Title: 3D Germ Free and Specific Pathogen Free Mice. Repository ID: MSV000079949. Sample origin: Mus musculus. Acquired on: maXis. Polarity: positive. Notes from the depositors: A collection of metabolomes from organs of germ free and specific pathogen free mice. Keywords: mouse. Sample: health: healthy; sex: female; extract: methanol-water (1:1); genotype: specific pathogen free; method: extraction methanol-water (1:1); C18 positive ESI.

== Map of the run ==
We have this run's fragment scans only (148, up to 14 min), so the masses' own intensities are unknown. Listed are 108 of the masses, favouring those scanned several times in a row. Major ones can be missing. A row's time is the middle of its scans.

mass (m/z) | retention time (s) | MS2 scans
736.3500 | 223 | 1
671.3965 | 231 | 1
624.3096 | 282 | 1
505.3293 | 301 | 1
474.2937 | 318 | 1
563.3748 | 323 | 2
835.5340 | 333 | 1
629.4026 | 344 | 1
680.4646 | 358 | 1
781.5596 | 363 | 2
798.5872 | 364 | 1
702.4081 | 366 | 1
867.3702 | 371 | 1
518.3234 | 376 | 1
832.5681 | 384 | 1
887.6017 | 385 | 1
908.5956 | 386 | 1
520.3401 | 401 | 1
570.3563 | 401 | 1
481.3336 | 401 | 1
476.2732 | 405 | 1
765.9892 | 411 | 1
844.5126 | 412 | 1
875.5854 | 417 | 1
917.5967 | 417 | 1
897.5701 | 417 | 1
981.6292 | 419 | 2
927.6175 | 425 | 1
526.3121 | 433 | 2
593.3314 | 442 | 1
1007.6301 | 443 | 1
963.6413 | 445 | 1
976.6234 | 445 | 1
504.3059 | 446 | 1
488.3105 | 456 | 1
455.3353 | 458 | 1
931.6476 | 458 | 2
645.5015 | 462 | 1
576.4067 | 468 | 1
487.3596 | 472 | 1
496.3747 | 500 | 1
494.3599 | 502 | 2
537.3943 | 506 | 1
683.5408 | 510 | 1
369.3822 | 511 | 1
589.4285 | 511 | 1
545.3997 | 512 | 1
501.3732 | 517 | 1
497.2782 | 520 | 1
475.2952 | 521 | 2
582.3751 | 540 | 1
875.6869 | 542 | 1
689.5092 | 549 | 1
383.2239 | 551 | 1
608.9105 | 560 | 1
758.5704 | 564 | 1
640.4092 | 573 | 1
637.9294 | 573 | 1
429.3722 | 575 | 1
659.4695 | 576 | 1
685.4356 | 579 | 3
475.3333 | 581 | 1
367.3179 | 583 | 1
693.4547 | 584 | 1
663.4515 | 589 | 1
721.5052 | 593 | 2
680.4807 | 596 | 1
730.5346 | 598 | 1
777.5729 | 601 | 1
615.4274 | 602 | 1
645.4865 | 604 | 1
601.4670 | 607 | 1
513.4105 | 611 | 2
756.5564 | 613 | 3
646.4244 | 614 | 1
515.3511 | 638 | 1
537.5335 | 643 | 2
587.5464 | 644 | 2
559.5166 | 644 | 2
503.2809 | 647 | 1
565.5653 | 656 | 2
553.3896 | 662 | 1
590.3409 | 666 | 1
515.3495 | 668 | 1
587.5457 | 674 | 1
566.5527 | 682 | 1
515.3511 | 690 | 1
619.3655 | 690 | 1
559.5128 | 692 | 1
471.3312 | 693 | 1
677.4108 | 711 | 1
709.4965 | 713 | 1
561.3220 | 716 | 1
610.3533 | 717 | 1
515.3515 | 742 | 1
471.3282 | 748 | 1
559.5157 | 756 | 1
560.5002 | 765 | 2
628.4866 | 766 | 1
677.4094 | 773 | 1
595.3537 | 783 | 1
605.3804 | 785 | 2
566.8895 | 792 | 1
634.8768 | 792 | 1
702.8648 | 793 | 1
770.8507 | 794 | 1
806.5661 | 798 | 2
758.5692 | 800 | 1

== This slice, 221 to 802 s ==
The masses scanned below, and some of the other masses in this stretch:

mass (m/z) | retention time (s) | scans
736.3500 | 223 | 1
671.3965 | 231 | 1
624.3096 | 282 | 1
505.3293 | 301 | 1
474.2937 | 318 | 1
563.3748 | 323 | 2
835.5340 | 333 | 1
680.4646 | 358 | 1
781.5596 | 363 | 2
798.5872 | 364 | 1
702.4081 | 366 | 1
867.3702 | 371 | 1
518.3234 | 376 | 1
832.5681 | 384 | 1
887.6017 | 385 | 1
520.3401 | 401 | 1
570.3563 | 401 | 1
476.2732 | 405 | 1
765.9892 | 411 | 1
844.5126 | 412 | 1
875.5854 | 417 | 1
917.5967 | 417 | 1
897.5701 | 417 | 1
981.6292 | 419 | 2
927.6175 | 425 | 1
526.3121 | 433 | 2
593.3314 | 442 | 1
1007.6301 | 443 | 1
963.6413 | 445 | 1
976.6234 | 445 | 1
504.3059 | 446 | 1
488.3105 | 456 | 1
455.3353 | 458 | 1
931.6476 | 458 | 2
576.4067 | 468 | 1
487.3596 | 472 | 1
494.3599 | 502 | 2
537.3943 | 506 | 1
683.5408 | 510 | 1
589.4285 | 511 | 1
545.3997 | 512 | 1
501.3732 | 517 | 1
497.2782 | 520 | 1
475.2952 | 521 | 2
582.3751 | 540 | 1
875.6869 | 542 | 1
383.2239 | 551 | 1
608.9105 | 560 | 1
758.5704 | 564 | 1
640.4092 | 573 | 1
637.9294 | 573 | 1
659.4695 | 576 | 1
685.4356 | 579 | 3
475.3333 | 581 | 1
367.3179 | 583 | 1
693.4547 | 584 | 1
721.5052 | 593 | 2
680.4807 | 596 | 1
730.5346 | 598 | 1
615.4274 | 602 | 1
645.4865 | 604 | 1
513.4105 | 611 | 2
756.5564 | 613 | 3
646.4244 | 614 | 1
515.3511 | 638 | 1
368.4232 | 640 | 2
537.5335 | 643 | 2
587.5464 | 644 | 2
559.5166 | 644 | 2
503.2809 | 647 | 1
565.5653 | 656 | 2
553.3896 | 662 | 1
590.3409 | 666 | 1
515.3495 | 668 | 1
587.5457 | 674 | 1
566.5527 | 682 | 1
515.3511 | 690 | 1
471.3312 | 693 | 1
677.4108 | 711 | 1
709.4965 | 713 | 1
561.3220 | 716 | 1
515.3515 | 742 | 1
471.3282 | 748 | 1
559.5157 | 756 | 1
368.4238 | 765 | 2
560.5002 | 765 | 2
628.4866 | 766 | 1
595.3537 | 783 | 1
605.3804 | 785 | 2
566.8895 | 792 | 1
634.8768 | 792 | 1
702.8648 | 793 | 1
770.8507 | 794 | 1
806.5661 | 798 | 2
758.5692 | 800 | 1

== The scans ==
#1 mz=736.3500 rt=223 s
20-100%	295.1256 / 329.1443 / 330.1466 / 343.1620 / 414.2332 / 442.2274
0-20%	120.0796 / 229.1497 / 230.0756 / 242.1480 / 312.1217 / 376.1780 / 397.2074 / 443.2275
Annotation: Best ion formula, uncertain: C33H50N7O12+.
Peaks: m/z 295.1256 C9H19N4O7+ | m/z 242.1480 C9H18N6O2+•

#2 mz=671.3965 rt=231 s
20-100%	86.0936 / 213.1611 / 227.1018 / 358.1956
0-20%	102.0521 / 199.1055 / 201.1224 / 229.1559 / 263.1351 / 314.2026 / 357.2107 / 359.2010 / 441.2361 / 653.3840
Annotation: Precursor loses H2O to 653.3840.

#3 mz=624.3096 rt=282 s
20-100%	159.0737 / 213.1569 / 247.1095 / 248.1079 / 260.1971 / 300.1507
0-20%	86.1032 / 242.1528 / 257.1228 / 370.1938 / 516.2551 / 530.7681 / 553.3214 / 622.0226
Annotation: Unassigned.

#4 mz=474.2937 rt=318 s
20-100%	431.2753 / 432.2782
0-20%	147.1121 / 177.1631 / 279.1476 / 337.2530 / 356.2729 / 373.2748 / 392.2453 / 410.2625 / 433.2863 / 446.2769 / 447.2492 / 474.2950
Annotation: Fragments with one fitting formula: 147.1121 C6H15N2O2+.

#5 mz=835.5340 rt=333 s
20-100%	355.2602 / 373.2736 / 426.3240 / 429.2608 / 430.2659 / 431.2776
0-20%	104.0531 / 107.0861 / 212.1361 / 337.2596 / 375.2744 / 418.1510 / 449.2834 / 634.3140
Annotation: The ion is C48H76NaO10+. A better scan would help confirm this.
Peaks: m/z 429.2608 C24H38NaO5+ | m/z 375.2744 C20H39O6+ | m/z 355.2602 C22H36NaO2+ | m/z 337.2596 C17H37O6+ | m/z 107.0861 C8H11+

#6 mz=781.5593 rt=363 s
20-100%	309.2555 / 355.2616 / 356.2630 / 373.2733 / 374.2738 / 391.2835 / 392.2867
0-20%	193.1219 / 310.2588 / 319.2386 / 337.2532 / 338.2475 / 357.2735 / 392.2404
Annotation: The ion is C48H77O8+. A better scan would help confirm this.
Peaks: m/z 391.2835 C24H39O4+ | m/z 373.2733 C24H37O3+ | m/z 355.2616 C24H35O2+ | m/z 337.2532 C24H33O+ | m/z 193.1219 C12H17O2+

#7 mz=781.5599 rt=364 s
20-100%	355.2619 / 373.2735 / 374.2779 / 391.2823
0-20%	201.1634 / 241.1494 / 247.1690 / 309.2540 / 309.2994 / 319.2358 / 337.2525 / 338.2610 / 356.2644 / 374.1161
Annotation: The ion is C48H77O8+. Class: Steroids and steroid derivatives.
Peaks: m/z 391.2823 C24H39O4+ | m/z 373.2735 C24H37O3+ | m/z 355.2619 C24H35O2+ | m/z 338.2610 C24H34O+• | m/z 337.2525 C24H33O+ | m/z 247.1690 C16H23O2+ | m/z 201.1634 C15H21+

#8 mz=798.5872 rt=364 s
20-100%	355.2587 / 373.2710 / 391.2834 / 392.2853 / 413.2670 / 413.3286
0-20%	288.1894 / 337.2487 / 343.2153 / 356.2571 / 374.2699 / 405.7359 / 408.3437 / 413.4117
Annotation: Best ion formula, uncertain: C48H80NO8+. This ion alone may not settle the call.
Peaks: m/z 413.4117 C30H53+ | m/z 413.2670 C26H37O4+ | m/z 391.2834 C24H39O4+ | m/z 374.2699 C23H36NO3+ | m/z 356.2571 C23H34NO2+

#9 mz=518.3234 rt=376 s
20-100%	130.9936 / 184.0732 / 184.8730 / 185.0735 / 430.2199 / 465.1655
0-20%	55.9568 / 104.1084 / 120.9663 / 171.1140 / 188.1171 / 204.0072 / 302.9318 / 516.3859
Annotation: lysophosphatidylcholine; LPC 18:3; C26H48NO7P; [M+H]+.
Peaks: m/z 184.0732 C5H15NO4P+

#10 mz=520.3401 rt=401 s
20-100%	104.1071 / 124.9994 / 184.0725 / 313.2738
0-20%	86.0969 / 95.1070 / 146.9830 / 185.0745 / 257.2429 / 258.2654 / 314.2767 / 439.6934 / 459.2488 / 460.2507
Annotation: C26H51NO7P+; most likely C26H50NO7P as [M+H]+. No structure assigned. Class: Glycerophospholipids.
Peaks: m/z 313.2738 C19H37O3+ | m/z 184.0725 C5H15NO4P+ | m/z 124.9994 C2H6O4P+ | m/z 104.1071 C5H14NO+ | m/z 86.0969 C5H12N+

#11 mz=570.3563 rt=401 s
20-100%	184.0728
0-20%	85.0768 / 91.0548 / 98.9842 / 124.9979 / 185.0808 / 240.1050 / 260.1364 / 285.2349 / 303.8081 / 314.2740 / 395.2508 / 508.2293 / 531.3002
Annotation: lysophosphatidylcholine; LPC 22:5; C30H52NO7P; [M+H]+.
Peaks: m/z 185.0808 C9H13O4+ | m/z 184.0728 C5H15NO4P+ | m/z 98.9842 H4O4P+ | m/z 91.0548 C7H7+

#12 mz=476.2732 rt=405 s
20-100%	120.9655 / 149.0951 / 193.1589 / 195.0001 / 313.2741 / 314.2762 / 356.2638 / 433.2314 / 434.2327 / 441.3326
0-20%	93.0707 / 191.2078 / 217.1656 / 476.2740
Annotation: Probably LPE 16:0, C21H44NO7P, as [M+Na]+.

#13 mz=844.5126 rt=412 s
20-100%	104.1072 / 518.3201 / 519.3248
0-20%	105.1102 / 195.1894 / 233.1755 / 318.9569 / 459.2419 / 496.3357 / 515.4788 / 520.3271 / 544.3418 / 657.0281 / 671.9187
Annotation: Fragments with one fitting formula: 104.1072 C5H14NO+. Often a marker: 104.1072 (choline); isomers are possible.

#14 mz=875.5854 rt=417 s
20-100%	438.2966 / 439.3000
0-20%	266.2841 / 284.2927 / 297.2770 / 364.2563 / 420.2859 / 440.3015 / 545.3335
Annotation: Best ion formula, uncertain: C42H89N2O12P2+. This ion alone may not settle the call.
Peaks: m/z 438.2966 C21H45NO6P+ | m/z 420.2859 C21H43NO5P+ | m/z 266.2841 C18H36N+

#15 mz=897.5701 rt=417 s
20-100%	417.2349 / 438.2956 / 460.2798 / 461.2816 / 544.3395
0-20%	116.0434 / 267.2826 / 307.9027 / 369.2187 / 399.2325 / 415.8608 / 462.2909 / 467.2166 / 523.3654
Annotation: Best ion formula, uncertain: C42H88N2NaO12P2+. This ion alone may not settle the call.
Peaks: m/z 544.3395 C26H52NNaO7P+

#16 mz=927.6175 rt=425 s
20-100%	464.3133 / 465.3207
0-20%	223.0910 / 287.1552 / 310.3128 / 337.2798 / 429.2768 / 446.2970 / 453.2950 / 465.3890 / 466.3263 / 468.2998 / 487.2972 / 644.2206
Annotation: Best ion formula, uncertain: C46H93N2O12P2+. This ion alone may not settle the call.
Peaks: m/z 465.3207 C27H45O6+

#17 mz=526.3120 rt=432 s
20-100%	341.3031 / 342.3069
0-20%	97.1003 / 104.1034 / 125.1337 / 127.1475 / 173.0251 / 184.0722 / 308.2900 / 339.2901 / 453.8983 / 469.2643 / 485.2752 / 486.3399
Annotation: A weak lead: LPS 18:0, C24H48NO9P, [M+H]+.
Peaks: m/z 341.3031 C21H41O3+ | m/z 339.2901 C21H39O3+ | m/z 184.0722 C5H15NO4P+ | m/z 127.1475 C9H19+ | m/z 97.1003 C7H13+

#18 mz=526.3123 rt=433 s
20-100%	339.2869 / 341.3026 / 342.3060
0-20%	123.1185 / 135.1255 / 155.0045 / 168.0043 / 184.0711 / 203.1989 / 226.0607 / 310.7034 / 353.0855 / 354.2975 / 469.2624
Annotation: Best ion formula, uncertain: C24H49NO9P+.

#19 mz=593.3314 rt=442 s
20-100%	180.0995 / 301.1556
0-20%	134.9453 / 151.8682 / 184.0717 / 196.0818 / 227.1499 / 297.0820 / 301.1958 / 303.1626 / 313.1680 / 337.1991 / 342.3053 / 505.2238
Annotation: Best ion formula, uncertain: C33H45N4O6+. Class: Tetrapyrroles and derivatives.
Chance of each structure for C33H44N4O6 [M+H]+: Urobilinogen, CCC1=C(C)C(Cc2[nH]c(Cc3[nH]c(CC4NC(=O)C(C)=C4CC)c(C)c3CCC(=O)O)c(CCC(=O)O)c2C)NC1=O 0.25 | CCC1=C(C)C(Cc2[nH]c(Cc3[nH]c(C=C4NC(=O)C(C)C4CC)c(C)c3CCC(O)O)c(CCC(=O)O)c2C)=NC1=O 0.07 | C=CC1=C(C)C(Cc2[nH]c(Cc3[nH]c(C=C4NC(=O)C(C)C4CC)c(C)c3CCC(O)O)c(CCC(=O)O)c2C)NC1=O 0.03 | CCC1=C(C)C(Cc2[nH]c(Cc3[nH]c(C=C4NC(O)C(C)C4CC)c(C)c3CCC(=O)O)c(CCC(=O)O)c2C)=NC1=O 0.03 | something else 0.62
Peaks: m/z 505.2238 C28H31N3O6+• | m/z 301.1958 C23H25+ | m/z 301.1556 C17H21N2O3+ | m/z 297.0820 C11H13N4O6+ | m/z 227.1499 C10H19N4O2+ | m/z 196.0818 C6H14NO6+ | m/z 184.0717 C7H10N3O3+

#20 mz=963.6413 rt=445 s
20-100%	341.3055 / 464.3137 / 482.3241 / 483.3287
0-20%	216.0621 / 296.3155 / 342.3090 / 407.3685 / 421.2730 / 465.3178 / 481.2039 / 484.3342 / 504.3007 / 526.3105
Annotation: Best ion formula, uncertain: C46H97N2O14P2+. Class: Glycerophospholipids.
Peaks: m/z 341.3055 C21H41O3+

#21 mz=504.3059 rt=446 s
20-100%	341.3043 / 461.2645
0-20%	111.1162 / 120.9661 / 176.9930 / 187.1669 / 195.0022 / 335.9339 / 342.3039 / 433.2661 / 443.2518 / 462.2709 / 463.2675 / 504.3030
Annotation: A weak lead: LPE 18:0, C23H48NO7P, [M+Na]+.
Peaks: m/z 504.3030 precursor | m/z 461.2645 C21H43NaO7P+ | m/z 443.2518 C21H41NaO6P+ | m/z 341.3043 C21H41O3+ | m/z 195.0022 C3H9NaO6P+ | m/z 176.9930 C3H7NaO5P+ | m/z 111.1162 C8H15+

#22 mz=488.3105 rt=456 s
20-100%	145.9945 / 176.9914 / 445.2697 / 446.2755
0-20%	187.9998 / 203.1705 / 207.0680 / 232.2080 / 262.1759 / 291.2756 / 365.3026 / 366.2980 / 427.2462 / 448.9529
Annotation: Probably LPE O-18:1, C23H48NO6P, as [M+Na]+.
Peaks: m/z 445.2697 C21H43NaO6P+ | m/z 365.3026 C21H42NaO3+ | m/z 176.9914 C3H7NaO5P+

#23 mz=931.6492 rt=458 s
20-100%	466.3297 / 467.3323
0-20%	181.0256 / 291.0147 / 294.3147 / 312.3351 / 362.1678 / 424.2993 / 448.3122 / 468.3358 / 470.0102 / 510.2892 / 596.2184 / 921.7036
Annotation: Appears at about the same time as scan 22, and the two masses fit one molecule, C23H48NO6P, as [M+Na]+ there and [2M+H]+ here. That would make the ion C46H97N2O12P2+.
Peaks: m/z 294.3147 C20H40N+ | m/z 181.0256 C5H10O5P+

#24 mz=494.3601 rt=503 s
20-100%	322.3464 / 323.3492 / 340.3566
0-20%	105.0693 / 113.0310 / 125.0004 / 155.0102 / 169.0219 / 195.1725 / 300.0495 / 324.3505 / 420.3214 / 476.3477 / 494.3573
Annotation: Probably LPE O-20:1, C25H52NO6P, as [M+H]+.
Peaks: m/z 494.3573 precursor | m/z 476.3477 C25H51NO5P+ | m/z 420.3214 C22H47NO4P+ | m/z 340.3566 C22H46NO+ | m/z 322.3464 C22H44N+ | m/z 155.0102 C3H8O5P+ | m/z 125.0004 C2H6O4P+ | m/z 105.0693 C8H9+

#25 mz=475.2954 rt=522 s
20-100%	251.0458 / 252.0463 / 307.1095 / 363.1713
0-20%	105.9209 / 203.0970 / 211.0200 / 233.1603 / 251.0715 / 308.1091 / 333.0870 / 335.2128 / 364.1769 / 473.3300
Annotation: Best ion formula, uncertain: C28H44O4P+. Class: Organic phosphoric acids and derivatives.
Chance of each structure for C28H43O4P [M+H]+: CC(C)(C)CC(C)(C)c1ccc(OP(=O)(O)Oc2ccc(C(C)(C)CC(C)(C)C)cc2)cc1 0.20 | bis(2,4-ditert-butylphenyl) hydrogen phosphate, CC(C)(C)c1ccc(OP(=O)(O)Oc2ccc(C(C)(C)C)cc2C(C)(C)C)c(C(C)(C)C)c1 0.10 | bis(4-tert-butylphenyl) 2-ethylhexyl phosphate, CCCCC(CC)COP(=O)(Oc1ccc(C(C)(C)C)cc1)Oc1ccc(C(C)(C)C)cc1 0.06 | something else 0.64
Peaks: m/z 363.1713 C20H28O4P+ | m/z 307.1095 C16H20O4P+ | m/z 251.0458 C12H12O4P+

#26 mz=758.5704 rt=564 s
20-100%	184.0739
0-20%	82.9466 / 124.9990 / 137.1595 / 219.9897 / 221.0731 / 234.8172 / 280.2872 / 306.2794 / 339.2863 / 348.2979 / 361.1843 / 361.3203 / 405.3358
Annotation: [M+H]+ of PC 34:2, C42H80NO8P (rule-based lipid annotation).
Peaks: m/z 405.3358 C26H45O3+ | m/z 306.2794 C20H36NO+ | m/z 184.0739 C5H15NO4P+ | m/z 124.9990 C2H6O4P+

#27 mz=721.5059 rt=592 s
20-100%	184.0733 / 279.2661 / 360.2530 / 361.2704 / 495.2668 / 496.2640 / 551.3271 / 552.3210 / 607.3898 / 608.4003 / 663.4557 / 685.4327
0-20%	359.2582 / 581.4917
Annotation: Best ion formula, uncertain: C44H70N2O4P+. This ion alone may not settle the call.

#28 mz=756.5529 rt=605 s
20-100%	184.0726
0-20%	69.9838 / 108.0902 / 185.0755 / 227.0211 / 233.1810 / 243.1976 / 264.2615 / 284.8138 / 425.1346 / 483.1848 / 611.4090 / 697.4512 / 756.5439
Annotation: Fragments are those of a phosphatidylcholine. Mass fits PC 34:3, C42H78NO8P, as [M+H]+.
Peaks: m/z 611.4090 C34H60O7P+ | m/z 243.1976 C17H25N+• | m/z 184.0726 C5H15NO4P+

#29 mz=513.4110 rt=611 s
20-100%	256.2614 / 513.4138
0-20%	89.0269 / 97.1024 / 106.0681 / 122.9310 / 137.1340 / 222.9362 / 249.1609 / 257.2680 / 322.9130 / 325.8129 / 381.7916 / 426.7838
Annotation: Not annotated.

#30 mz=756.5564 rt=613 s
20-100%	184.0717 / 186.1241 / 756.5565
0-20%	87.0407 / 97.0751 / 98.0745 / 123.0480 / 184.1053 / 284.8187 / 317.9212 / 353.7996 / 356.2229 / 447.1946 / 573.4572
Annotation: Lipid: PC 34:3 (C42H78NO8P, [M+H]+).
Peaks: m/z 756.5565 precursor | m/z 356.2229 C22H30NO3+

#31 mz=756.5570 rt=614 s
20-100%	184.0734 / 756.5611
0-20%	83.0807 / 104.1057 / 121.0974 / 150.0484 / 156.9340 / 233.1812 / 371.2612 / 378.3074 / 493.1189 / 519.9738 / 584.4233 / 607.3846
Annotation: Fragments are those of a phosphatidylcholine. Mass fits PC 34:3, C42H78NO8P, as [M+H]+.
Peaks: m/z 756.5611 precursor | m/z 584.4233 C33H61O6P+• | m/z 371.2612 C27H33N+• | m/z 184.0734 C5H15NO4P+

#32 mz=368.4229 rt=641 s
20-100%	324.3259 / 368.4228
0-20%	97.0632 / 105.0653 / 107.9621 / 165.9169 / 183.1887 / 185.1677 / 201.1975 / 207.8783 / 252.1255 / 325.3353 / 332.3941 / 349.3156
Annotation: Best ion formula, uncertain: C25H54N+. A better scan would help confirm this.

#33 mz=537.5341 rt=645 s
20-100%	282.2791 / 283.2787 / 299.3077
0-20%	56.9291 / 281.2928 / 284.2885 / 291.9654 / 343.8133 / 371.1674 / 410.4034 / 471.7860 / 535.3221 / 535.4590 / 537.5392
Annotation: C34H69N2O2+; most likely C34H68N2O2 as [M+H]+. No structure assigned.
Chance of each structure for C34H68N2O2 [M+H]+: N-[2-(hexadecanoylamino)ethyl]hexadecanamide, CCCCCCCCCCCCCCCC(=O)NCCNC(=O)CCCCCCCCCCCCCCC 0.38 | 2-hexyl-N-[2-(2-hexyldecanoylamino)ethyl]decanamide, CCCCCCCCC(CCCCCC)C(=O)NCCNC(=O)C(CCCCCC)CCCCCCCC 0.05 | something else 0.57
Peaks: m/z 537.5392 precursor | m/z 282.2791 C18H36NO+

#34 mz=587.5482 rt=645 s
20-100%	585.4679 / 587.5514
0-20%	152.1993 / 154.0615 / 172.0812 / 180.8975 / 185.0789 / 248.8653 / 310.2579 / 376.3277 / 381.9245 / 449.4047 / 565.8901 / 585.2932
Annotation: Best ion formula, uncertain: C36H72N2NaO2+. This ion alone may not settle the call.

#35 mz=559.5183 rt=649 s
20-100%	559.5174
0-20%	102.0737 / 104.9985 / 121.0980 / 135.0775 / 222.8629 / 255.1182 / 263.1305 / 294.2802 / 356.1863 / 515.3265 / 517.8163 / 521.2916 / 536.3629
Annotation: Comes out with scan 33, and together they fit one molecule, C34H68N2O2, as [M+H]+ there and [M+Na]+ here. That would make the ion C34H68N2NaO2+.

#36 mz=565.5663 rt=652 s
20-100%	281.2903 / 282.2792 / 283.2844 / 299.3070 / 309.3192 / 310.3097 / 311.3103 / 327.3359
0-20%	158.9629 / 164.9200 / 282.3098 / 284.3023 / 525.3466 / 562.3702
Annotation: C36H73N2O2+; most likely C36H72N2O2 as [M+H]+. No structure assigned. Some main peaks are unassigned, so the spectrum may be mixed.

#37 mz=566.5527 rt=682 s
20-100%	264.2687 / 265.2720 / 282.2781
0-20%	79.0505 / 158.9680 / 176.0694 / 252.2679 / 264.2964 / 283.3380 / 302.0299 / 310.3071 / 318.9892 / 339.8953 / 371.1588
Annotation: Lipid: Cer 18:1;O2/18:0 (C36H71NO3, [M+H]+).
Peaks: m/z 282.2781 C18H36NO+ | m/z 264.2687 C18H34N+ | m/z 252.2679 C17H34N+

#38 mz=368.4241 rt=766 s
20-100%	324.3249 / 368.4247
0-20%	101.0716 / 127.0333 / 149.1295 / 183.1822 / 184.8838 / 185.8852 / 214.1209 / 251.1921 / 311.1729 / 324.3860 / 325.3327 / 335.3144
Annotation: Best ion formula, uncertain: C25H54N+. A better scan would help confirm this.

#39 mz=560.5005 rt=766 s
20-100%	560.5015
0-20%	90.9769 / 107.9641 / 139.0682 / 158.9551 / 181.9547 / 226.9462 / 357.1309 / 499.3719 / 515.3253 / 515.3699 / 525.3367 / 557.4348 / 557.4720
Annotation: The ion is C34H67NNaO3+. This ion alone may not settle the call.

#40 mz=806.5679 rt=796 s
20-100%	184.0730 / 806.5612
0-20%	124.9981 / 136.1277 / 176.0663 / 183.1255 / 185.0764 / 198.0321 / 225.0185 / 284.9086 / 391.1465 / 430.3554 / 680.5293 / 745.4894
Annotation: Probably PC 38:6, C46H80NO8P, as [M+H]+.
Peaks: m/z 806.5612 precursor | m/z 198.0321 C8H9NO3P+ | m/z 184.0730 C5H15NO4P+

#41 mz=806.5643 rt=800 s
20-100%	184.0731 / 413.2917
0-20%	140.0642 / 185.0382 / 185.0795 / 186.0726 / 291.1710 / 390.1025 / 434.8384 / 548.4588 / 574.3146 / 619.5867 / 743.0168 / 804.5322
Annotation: PC 38:6, C46H80NO8P, [M+H]+; phosphatidylcholine by its class-specific fragments. Sum composition; the individual chains are not resolved.
Peaks: m/z 291.1710 C14H28O4P+ | m/z 184.0731 C5H15NO4P+

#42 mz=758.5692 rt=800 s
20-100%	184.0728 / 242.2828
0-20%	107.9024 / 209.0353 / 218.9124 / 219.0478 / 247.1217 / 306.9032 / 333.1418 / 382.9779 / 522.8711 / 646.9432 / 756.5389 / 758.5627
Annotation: phosphatidylcholine; PC 34:2; C42H80NO8P; [M+H]+.
Peaks: m/z 758.5627 precursor | m/z 247.1217 C14H17NO3+• | m/z 242.2828 C16H36N+ | m/z 209.0353 C10H10O3P+ | m/z 184.0728 C5H15NO4P+

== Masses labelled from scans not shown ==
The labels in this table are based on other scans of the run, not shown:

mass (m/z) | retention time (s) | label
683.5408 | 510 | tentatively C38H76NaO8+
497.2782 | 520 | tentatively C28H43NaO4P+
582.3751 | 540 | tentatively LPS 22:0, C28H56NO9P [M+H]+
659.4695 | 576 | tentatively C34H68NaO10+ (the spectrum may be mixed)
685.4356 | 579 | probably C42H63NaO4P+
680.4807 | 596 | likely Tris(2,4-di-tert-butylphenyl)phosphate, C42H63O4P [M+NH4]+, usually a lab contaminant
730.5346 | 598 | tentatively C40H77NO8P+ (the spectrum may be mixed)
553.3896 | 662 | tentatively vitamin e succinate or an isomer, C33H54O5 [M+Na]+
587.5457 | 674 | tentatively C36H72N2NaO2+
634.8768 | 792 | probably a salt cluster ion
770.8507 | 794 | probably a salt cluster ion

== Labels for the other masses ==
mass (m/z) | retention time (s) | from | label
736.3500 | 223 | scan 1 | tentatively C33H50N7O12+
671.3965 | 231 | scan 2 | not assigned
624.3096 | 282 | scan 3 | not assigned
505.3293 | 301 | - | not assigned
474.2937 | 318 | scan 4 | not assigned
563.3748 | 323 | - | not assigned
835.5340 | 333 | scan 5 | probably C48H76NaO10+
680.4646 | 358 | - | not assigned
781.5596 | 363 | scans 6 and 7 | probably C48H77O8+
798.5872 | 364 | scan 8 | tentatively C48H80NO8+
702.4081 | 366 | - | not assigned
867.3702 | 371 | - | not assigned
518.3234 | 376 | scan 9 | LPC 18:3, C26H48NO7P [M+H]+
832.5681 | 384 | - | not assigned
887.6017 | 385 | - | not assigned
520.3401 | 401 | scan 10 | probably C26H50NO7P [M+H]+
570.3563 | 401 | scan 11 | LPC 22:5, C30H52NO7P [M+H]+
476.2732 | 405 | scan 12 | likely LPE 16:0, C21H44NO7P [M+Na]+
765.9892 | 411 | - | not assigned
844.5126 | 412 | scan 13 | not assigned
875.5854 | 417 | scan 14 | tentatively C42H89N2O12P2+
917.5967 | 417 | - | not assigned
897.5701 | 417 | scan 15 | tentatively C42H88N2NaO12P2+
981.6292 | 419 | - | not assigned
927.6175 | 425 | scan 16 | tentatively C46H93N2O12P2+
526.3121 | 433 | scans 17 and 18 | tentatively LPS 18:0, C24H48NO9P [M+H]+
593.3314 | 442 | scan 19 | tentatively C33H45N4O6+
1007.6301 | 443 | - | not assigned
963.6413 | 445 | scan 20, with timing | probably [2M+H]+ of the molecule that gives 504.3059 (tentatively LPE 18:0)
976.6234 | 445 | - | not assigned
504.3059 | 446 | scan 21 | tentatively LPE 18:0, C23H48NO7P [M+Na]+
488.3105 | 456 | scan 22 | likely LPE O-18:1, C23H48NO6P [M+Na]+
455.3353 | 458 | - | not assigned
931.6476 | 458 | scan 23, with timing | probably [2M+H]+ of the molecule that gives 488.3105 (likely LPE O-18:1)
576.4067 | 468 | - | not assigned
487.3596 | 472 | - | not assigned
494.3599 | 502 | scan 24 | likely LPE O-20:1, C25H52NO6P [M+H]+
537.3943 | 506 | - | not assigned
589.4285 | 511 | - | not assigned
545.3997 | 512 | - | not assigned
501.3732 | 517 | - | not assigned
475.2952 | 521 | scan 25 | tentatively C28H44O4P+
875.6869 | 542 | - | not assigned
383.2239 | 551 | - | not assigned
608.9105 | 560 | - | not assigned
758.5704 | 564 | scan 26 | PC 34:2, C42H80NO8P [M+H]+
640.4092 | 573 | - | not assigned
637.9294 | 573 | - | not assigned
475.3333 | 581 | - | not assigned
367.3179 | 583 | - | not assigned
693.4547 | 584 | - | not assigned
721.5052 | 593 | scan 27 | tentatively C44H70N2O4P+
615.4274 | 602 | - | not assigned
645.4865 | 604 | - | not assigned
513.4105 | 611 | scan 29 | not assigned
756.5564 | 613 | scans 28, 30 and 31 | PC 34:3, C42H78NO8P [M+H]+
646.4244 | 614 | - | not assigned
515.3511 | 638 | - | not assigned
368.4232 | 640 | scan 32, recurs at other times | tentatively C25H54N+ (perhaps background, or a peak's tail)
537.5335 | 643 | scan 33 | probably C34H68N2O2 [M+H]+
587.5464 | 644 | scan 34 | tentatively C36H72N2NaO2+
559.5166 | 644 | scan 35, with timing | probably [M+Na]+ of the molecule that gives 537.5335 (C34H68N2O2)
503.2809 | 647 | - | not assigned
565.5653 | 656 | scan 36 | probably C36H72N2O2 [M+H]+ (the spectrum may be mixed)
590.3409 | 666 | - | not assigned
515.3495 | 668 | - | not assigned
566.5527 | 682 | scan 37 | Cer 18:1;O2/18:0, C36H71NO3 [M+H]+
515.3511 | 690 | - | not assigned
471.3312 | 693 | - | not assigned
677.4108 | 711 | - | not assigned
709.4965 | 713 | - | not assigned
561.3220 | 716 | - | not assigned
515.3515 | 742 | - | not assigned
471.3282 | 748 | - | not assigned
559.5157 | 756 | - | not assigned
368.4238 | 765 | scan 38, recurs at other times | tentatively C25H54N+ (perhaps background, or a peak's tail)
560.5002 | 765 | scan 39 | probably C34H67NNaO3+
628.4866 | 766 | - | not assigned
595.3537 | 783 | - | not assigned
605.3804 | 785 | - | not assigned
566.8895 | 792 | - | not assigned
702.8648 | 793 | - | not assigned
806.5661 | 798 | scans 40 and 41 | likely PC 38:6, C46H80NO8P [M+H]+
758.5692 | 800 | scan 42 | PC 34:2, C42H80NO8P [M+H]+

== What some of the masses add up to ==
- At 446 s, 2 masses probably come from one molecule, tentatively LPE 18:0 (C23H48NO7P): 504.3059 [M+Na]+ and 963.6413 [2M+H]+.
- At 456 s, 2 masses probably come from one molecule, likely LPE O-18:1 (C23H48NO6P): 488.3105 [M+Na]+ and 931.6476 [2M+H]+.
- At 643 s, 2 masses probably come from one molecule, C34H68N2O2: 537.5335 [M+H]+ and 559.5166 [M+Na]+.